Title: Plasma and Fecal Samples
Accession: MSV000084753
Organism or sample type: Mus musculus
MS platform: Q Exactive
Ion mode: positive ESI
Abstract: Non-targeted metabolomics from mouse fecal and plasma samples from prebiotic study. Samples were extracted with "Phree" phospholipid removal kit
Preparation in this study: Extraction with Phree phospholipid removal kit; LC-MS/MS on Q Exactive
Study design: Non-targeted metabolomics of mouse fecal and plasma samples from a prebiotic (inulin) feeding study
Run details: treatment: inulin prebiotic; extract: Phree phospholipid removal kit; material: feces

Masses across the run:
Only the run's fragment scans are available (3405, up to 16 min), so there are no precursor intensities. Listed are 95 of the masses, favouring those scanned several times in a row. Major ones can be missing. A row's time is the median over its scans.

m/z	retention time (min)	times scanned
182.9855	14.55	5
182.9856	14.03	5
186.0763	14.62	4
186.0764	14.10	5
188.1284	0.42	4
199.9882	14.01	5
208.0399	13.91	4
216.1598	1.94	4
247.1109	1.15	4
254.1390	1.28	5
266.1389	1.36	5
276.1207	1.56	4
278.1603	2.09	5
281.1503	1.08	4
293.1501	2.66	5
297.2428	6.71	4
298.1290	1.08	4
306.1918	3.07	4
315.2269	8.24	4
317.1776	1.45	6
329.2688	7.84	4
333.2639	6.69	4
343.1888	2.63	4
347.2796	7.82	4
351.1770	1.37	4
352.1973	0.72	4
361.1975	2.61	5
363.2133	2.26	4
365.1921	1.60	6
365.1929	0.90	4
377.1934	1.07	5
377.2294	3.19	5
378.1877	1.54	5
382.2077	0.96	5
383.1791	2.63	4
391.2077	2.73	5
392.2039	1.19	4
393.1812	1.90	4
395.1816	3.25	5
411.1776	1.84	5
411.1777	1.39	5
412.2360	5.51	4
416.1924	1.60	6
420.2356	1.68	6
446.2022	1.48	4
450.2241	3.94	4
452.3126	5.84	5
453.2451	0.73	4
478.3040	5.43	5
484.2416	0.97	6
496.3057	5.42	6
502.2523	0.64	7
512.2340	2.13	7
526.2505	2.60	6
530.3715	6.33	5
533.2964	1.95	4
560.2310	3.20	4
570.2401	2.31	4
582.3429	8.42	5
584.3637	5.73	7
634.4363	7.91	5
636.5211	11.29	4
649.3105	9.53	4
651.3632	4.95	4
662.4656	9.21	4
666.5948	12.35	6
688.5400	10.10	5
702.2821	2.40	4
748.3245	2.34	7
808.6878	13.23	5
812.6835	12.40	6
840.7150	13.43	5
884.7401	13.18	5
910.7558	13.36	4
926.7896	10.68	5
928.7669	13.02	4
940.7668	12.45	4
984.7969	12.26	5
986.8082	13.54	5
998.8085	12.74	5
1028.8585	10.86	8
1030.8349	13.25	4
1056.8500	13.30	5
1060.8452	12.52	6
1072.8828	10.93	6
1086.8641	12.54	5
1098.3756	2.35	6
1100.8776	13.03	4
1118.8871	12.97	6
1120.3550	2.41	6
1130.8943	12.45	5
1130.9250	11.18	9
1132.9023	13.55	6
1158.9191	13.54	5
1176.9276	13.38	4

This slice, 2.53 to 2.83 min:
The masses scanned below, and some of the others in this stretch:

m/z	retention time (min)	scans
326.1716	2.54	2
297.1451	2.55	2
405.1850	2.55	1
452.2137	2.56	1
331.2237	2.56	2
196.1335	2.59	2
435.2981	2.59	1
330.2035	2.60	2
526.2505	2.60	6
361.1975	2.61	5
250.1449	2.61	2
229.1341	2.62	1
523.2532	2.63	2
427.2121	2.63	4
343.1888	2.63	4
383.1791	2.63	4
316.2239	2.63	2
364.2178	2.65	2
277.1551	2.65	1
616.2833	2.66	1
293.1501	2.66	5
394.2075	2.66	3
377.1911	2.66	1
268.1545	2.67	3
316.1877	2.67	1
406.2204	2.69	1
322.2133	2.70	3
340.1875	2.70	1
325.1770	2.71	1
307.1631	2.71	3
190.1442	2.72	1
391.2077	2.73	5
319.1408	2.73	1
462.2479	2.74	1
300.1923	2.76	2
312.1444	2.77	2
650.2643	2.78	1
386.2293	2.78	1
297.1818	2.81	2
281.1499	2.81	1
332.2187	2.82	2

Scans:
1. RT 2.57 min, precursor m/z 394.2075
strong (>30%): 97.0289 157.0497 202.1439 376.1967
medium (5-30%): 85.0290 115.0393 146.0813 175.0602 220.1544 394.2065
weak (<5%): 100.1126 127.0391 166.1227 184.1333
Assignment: Best formula C17H31NO9 as [M+H]+; not identified further.
Annotated peaks:
  85.0290 C4H5O2+
  97.0289 C5H5O2+
  115.0393 C5H7O3+
  127.0391 C6H7O3+
  146.0813 C6H12NO3+
  157.0497 C7H9O4+
  166.1227 C10H16NO+
  175.0602 C7H11O5+
  184.1333 C10H18NO2+
  202.1439 C10H20NO3+
  220.1544 C10H22NO4+
  376.1967 C17H30NO8+
  394.2065 C17H32NO9+ precursor

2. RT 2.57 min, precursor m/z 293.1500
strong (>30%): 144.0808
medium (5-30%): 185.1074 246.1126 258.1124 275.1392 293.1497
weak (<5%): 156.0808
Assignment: Tentative composition C15H21N2O4+. Confidence 0.81.
Annotated peaks:
  144.0808 C10H10N+
  156.0808 C11H10N+
  185.1074 C12H13N2+
  246.1126 C14H16NO3+
  258.1124 C15H16NO3+
  275.1392 C15H19N2O3+
  293.1497 C15H21N2O4+ precursor

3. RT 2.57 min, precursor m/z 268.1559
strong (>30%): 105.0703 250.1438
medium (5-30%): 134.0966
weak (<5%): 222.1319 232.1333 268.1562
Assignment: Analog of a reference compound (OCC(O)C(O)C(O)C(CO)NCCc1ccccc1); mass difference -18.0106, -H2O. (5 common, 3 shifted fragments) Ion formula C14H22NO4+. Probably water lost: an anhydro form, or an in-source dehydration ion of the same compound; the site is not known.
Annotated peaks:
  105.0703 C8H9+
  134.0966 C9H12N+
  232.1333 C14H18NO2+
  250.1438 C14H20NO3+
  268.1562 C14H22NO4+ precursor

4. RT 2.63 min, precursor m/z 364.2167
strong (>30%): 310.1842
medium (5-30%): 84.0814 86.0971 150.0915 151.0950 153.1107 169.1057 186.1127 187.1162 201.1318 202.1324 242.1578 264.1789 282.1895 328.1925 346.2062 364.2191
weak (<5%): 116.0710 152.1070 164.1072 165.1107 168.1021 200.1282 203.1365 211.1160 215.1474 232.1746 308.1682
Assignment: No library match. Formula: undetermined. Losses from the precursor: H2O to 346.2062. By mass alone: 86.0971 C5H12N+, 84.0814 C5H10N+.

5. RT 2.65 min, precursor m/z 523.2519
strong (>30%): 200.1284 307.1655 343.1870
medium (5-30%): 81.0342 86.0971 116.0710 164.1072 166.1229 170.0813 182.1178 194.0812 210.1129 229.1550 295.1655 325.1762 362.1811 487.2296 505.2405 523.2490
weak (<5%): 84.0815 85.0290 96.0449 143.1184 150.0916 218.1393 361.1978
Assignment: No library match. Formula: undetermined. Losses from the precursor: H2O to 505.2405. By mass alone: 116.0710 C5H10NO2+, 86.0971 C5H12N+, 81.0342 C5H5O+.

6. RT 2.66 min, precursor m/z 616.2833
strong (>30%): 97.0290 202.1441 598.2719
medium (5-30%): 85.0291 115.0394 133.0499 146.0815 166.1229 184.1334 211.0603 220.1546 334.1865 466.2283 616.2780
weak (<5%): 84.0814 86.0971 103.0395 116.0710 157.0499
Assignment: Formula only (level 4): C32H39F2N3O7, [M+H]+.
Annotated peaks:
  85.0291 C4H5O2+
  86.0971 C5H12N+
  115.0394 C5H7O3+
  133.0499 C5H9O4+
  146.0815 C6H12NO3+
  166.1229 C10H16NO+
  184.1334 C10H18NO2+
  202.1441 C10H20NO3+
  211.0603 C10H11O5+
  220.1546 C10H22NO4+
  334.1865 C15H28NO7+
  598.2719 C32H38F2N3O6+
  616.2780 C32H40F2N3O7+ precursor

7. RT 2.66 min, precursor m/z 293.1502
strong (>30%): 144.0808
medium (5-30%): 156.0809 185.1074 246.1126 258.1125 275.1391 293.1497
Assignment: Tentative composition C15H21N2O4+. Confidence 0.81.
Annotated peaks:
  144.0808 C10H10N+
  156.0809 C11H10N+
  185.1074 C12H13N2+
  246.1126 C14H16NO3+
  258.1125 C15H16NO3+
  275.1391 C15H19N2O3+
  293.1497 C15H21N2O4+ precursor

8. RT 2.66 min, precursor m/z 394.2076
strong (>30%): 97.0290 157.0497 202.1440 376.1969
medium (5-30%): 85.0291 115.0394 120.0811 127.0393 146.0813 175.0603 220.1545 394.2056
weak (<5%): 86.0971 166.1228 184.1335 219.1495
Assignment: Best formula C17H31NO9 as [M+H]+; not identified further.
Annotated peaks:
  85.0291 C4H5O2+
  97.0290 C5H5O2+
  115.0394 C5H7O3+
  120.0811 C8H10N+
  127.0393 C6H7O3+
  146.0813 C6H12NO3+
  157.0497 C7H9O4+
  166.1228 C10H16NO+
  175.0603 C7H11O5+
  184.1335 C10H18NO2+
  202.1440 C10H20NO3+
  220.1545 C10H22NO4+
  376.1969 C17H30NO8+
  394.2056 C17H32NO9+ precursor

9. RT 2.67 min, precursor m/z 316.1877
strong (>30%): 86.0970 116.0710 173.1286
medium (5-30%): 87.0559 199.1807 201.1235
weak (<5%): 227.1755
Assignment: Ion C14H26N3O5+, likely [M+H]+ of C14H25N3O5; structure open. A better scan would help confirm this. Confidence 0.81.
Annotated peaks:
  86.0970 C5H12N+
  87.0559 C3H7N2O+
  116.0710 C5H10NO2+
  173.1286 C8H17N2O2+
  199.1807 C11H23N2O+
  201.1235 C9H17N2O3+
Structure candidates for C14H25N3O5 [M+H]+, most likely first:
  Thr-Val-Pro, CC(C)C(NC(=O)C(N)C(C)O)C(=O)N1CCCC1C(=O)O 23%
  Val-Thr-Pro, CC(C)C(N)C(=O)NC(C(=O)N1CCCC1C(=O)O)C(C)O 4%
  Leu-Ser-Pro, CC(C)CC(N)C(=O)NC(CO)C(=O)N1CCCC1C(=O)O 3%
  Ser-Leu-Pro, CC(C)CC(NC(=O)C(N)CO)C(=O)N1CCCC1C(=O)O 3%
  other 67%

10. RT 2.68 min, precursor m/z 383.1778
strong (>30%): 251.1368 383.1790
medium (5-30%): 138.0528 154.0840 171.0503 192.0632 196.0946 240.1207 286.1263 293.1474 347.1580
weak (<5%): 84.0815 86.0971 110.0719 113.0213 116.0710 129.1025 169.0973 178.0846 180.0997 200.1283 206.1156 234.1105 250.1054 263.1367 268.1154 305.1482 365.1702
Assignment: Ion C16H28N2NaO7+, likely [M+Na]+ of C16H28N2O7; structure open. Confidence 0.88.
Annotated peaks:
  84.0815 C5H10N+
  86.0971 C5H12N+
  113.0213 C3H6NaO3+
  116.0710 C5H10NO2+
  129.1025 C6H13N2O+
  138.0528 C5H9NNaO2+
  154.0840 C6H13NNaO2+
  169.0973 C8H13N2O2+
  171.0503 C4H11O7+
  178.0846 C8H13NNaO2+
  180.0997 C8H15NNaO2+
  192.0632 C8H11NNaO3+
  196.0946 C8H15NNaO3+
  200.1283 C10H18NO3+
  206.1156 C10H17NNaO2+
  234.1105 C11H17NNaO3+
  240.1207 C10H19NNaO4+
  250.1054 C11H17NNaO4+
  251.1368 C11H20N2NaO3+
  263.1367 C12H20N2NaO3+
  268.1154 C11H19NNaO5+
  286.1263 C11H21NNaO6+
  293.1474 C13H22N2NaO4+
  305.1482 C14H22N2NaO4+
  365.1702 C16H26N2NaO6+
  383.1790 C16H28N2NaO7+ precursor

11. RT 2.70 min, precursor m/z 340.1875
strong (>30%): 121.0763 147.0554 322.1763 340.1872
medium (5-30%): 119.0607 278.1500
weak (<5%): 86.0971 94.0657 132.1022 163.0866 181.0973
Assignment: Ion C16H26N3O5+, likely [M+H]+ of C16H25N3O5; structure open. Confidence 0.87. Likely class: Carboxylic acids and derivatives.
Annotated peaks:
  86.0971 C5H12N+
  119.0607 C7H7N2+
  121.0763 C7H9N2+
  147.0554 C8H7N2O+
  278.1500 C14H20N3O3+
  322.1763 C16H24N3O4+
  340.1872 C16H26N3O5+ precursor

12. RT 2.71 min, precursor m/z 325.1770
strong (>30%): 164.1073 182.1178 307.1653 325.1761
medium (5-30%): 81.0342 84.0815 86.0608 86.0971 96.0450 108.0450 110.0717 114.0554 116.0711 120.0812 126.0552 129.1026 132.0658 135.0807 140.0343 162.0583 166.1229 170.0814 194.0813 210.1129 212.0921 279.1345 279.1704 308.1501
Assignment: Tentative composition C16H25N2O5+. A better scan would help confirm this. Confidence 0.71.
Annotated peaks:
  81.0342 C5H5O+
  84.0815 C5H10N+
  86.0608 C4H8NO+
  86.0971 C5H12N+
  96.0450 C5H6NO+
  108.0450 C6H6NO+
  114.0554 C5H8NO2+
  116.0711 C5H10NO2+
  120.0812 C8H10N+
  126.0552 C6H8NO2+
  129.1026 C6H13N2O+
  132.0658 C5H10NO3+
  135.0807 C9H11O+
  140.0343 C6H6NO3+
  164.1073 C10H14NO+
  166.1229 C10H16NO+
  170.0814 C8H12NO3+
  182.1178 C10H16NO2+
  194.0813 C10H12NO3+
  210.1129 C11H16NO3+
  212.0921 C10H14NO4+
  279.1345 C14H19N2O4+
  279.1704 C15H23N2O3+
  307.1653 C16H23N2O4+
  308.1501 C16H22NO5+
  325.1761 C16H25N2O5+ precursor

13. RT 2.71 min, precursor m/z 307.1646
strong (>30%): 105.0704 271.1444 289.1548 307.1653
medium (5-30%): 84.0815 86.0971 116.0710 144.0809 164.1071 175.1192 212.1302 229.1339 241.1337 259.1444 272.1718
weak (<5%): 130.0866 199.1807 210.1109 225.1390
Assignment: Tentative composition C16H23N2O4+. Confidence 0.72.
Annotated peaks:
  84.0815 C5H10N+
  86.0971 C5H12N+
  105.0704 C8H9+
  116.0710 C5H10NO2+
  144.0809 C10H10N+
  164.1071 C10H14NO+
  225.1390 C15H17N2+
  229.1339 C14H17N2O+
  241.1337 C15H17N2O+
  259.1444 C15H19N2O2+
  271.1444 C16H19N2O2+
  289.1548 C16H21N2O3+
  307.1653 C16H23N2O4+ precursor

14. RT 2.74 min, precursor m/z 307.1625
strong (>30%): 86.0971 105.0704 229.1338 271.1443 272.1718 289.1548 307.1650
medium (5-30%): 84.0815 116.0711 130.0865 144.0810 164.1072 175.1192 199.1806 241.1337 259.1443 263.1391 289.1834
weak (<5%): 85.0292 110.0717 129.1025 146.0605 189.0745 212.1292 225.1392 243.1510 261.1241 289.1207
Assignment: Ion C16H23N2O4+, likely [M+H]+ of C16H22N2O4; structure open. Confidence 0.70.
Annotated peaks:
  84.0815 C5H10N+
  86.0971 C5H12N+
  105.0704 C8H9+
  116.0711 C5H10NO2+
  129.1025 C6H13N2O+
  130.0865 C6H12NO2+
  144.0810 C10H10N+
  164.1072 C10H14NO+
  225.1392 C15H17N2+
  229.1338 C14H17N2O+
  241.1337 C15H17N2O+
  259.1443 C15H19N2O2+
  261.1241 C14H17N2O3+
  263.1391 C14H19N2O3+
  271.1443 C16H19N2O2+
  289.1548 C16H21N2O3+
  307.1650 C16H23N2O4+ precursor

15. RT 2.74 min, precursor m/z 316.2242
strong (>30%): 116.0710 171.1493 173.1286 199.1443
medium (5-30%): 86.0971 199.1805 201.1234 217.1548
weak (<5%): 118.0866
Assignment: Ion C15H30N3O4+, likely [M+H]+ of C15H29N3O4; structure open. Confidence 0.98.
Annotated peaks:
  86.0971 C5H12N+
  116.0710 C5H10NO2+
  171.1493 C9H19N2O+
  173.1286 C8H17N2O2+
  199.1443 C10H19N2O2+
  199.1805 C11H23N2O+
  201.1234 C9H17N2O3+
  217.1548 C10H21N2O3+
Structure candidates for C15H29N3O4 [M+H]+, most likely first:
  CC(C)C(N)C(=O)NC(C(=O)NC(C(=O)O)C(C)C)C(C)C 46%
  other 54%

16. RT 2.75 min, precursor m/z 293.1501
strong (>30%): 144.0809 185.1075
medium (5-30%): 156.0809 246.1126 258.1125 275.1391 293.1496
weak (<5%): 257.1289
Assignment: Tentative composition C15H21N2O4+. Confidence 0.81.
Annotated peaks:
  144.0809 C10H10N+
  156.0809 C11H10N+
  185.1075 C12H13N2+
  246.1126 C14H16NO3+
  258.1125 C15H16NO3+
  275.1391 C15H19N2O3+
  293.1496 C15H21N2O4+ precursor

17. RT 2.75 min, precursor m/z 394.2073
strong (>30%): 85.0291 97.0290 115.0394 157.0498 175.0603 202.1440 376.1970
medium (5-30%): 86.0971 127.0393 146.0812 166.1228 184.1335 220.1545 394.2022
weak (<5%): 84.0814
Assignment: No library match. Formula: undetermined. Losses from the precursor: H2O to 376.1970. By mass alone: 146.0812 C6H12NO3+, 127.0393 C6H7O3+, 115.0394 C5H7O3+, 97.0290 C5H5O2+, 86.0971 C5H12N+, 85.0291 C4H5O2+.

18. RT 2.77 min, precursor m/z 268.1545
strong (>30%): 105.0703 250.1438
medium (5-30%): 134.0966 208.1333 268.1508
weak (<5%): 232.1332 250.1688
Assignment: Level 3: related to the [M+H]+ ion of a known compound, OCC(O)C(O)C(O)C(CO)NCCc1ccccc1, with -H2O (-18.0106 Da). 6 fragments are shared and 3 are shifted. Ion formula C14H22NO4+. Likely change: water lost: an anhydro form, or an in-source dehydration ion of the same compound. The scaffold is a hypothesis.
Annotated peaks:
  105.0703 C8H9+
  134.0966 C9H12N+
  232.1332 C14H18NO2+
  250.1438 C14H20NO3+

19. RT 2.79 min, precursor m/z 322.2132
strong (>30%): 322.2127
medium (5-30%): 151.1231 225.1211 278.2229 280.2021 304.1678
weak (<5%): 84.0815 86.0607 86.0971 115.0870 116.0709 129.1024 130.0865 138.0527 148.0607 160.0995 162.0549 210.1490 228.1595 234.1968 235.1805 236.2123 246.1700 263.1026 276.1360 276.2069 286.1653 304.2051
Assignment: Tentative composition C17H28N3O3+. A better scan would help confirm this. Confidence 0.75.
Annotated peaks:
  84.0815 C5H10N+
  86.0607 C4H8NO+
  86.0971 C5H12N+
  115.0870 C5H11N2O+
  116.0709 C5H10NO2+
  129.1024 C6H13N2O+
  130.0865 C6H12NO2+
  151.1231 C9H15N2+
  160.0995 C10H12N2+•
  162.0549 C9H8NO2+
  210.1490 C12H20NO2+
  228.1595 C12H22NO3+
  234.1968 C14H24N3+
  235.1805 C14H23N2O+
  236.2123 C14H26N3+
  276.2069 C16H26N3O+
  278.2229 C16H28N3O+
  280.2021 C15H26N3O2+
  322.2127 C17H28N3O3+ precursor
Structure candidates for C17H27N3O3 [M+H]+, most likely first:
  CC(=O)NC(CCCCNCCCCc1cccnc1)C(=O)O (in silico) 10%
  other 90%

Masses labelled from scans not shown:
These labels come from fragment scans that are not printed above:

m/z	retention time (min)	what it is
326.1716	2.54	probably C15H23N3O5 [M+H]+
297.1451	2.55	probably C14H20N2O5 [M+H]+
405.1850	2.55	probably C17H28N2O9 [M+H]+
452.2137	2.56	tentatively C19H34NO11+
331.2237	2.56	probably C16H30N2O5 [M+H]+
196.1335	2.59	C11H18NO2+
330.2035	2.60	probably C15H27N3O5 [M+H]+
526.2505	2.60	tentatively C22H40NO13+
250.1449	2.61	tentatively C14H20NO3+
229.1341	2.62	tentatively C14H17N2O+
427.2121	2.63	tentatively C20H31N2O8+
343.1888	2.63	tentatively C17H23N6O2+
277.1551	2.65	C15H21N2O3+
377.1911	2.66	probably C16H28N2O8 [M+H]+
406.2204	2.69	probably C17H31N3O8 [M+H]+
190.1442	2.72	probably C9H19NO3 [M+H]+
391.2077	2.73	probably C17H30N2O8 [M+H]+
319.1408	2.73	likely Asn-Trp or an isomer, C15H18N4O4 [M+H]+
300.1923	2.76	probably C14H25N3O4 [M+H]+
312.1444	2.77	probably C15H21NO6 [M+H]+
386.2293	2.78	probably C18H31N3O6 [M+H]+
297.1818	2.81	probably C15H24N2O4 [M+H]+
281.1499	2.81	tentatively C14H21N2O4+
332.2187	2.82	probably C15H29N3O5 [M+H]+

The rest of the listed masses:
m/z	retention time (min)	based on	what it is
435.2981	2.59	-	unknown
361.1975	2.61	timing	probably [M+H]+ of the molecule that gives 383.1791 (C16H28N2O7)
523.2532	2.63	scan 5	unknown
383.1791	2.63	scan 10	probably C16H28N2O7 [M+Na]+
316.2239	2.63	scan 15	probably C15H29N3O4 [M+H]+
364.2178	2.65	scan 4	unknown
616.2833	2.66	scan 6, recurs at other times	probably C32H39F2N3O7 [M+H]+ (perhaps background, or a peak's tail)
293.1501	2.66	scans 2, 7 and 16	tentatively C15H21N2O4+
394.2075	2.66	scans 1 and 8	probably C17H31NO9 [M+H]+
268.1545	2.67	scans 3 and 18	C14H22NO4+
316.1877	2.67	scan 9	probably C14H25N3O5 [M+H]+
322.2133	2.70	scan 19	tentatively C17H28N3O3+
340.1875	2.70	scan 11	probably C16H25N3O5 [M+H]+
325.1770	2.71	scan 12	tentatively C16H25N2O5+
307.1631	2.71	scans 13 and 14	probably C16H22N2O4 [M+H]+
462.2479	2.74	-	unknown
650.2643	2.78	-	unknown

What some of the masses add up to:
- At 2.63 min, 2 masses probably come from one molecule, C16H28N2O7: 383.1791 [M+Na]+ and 361.1975 [M+H]+.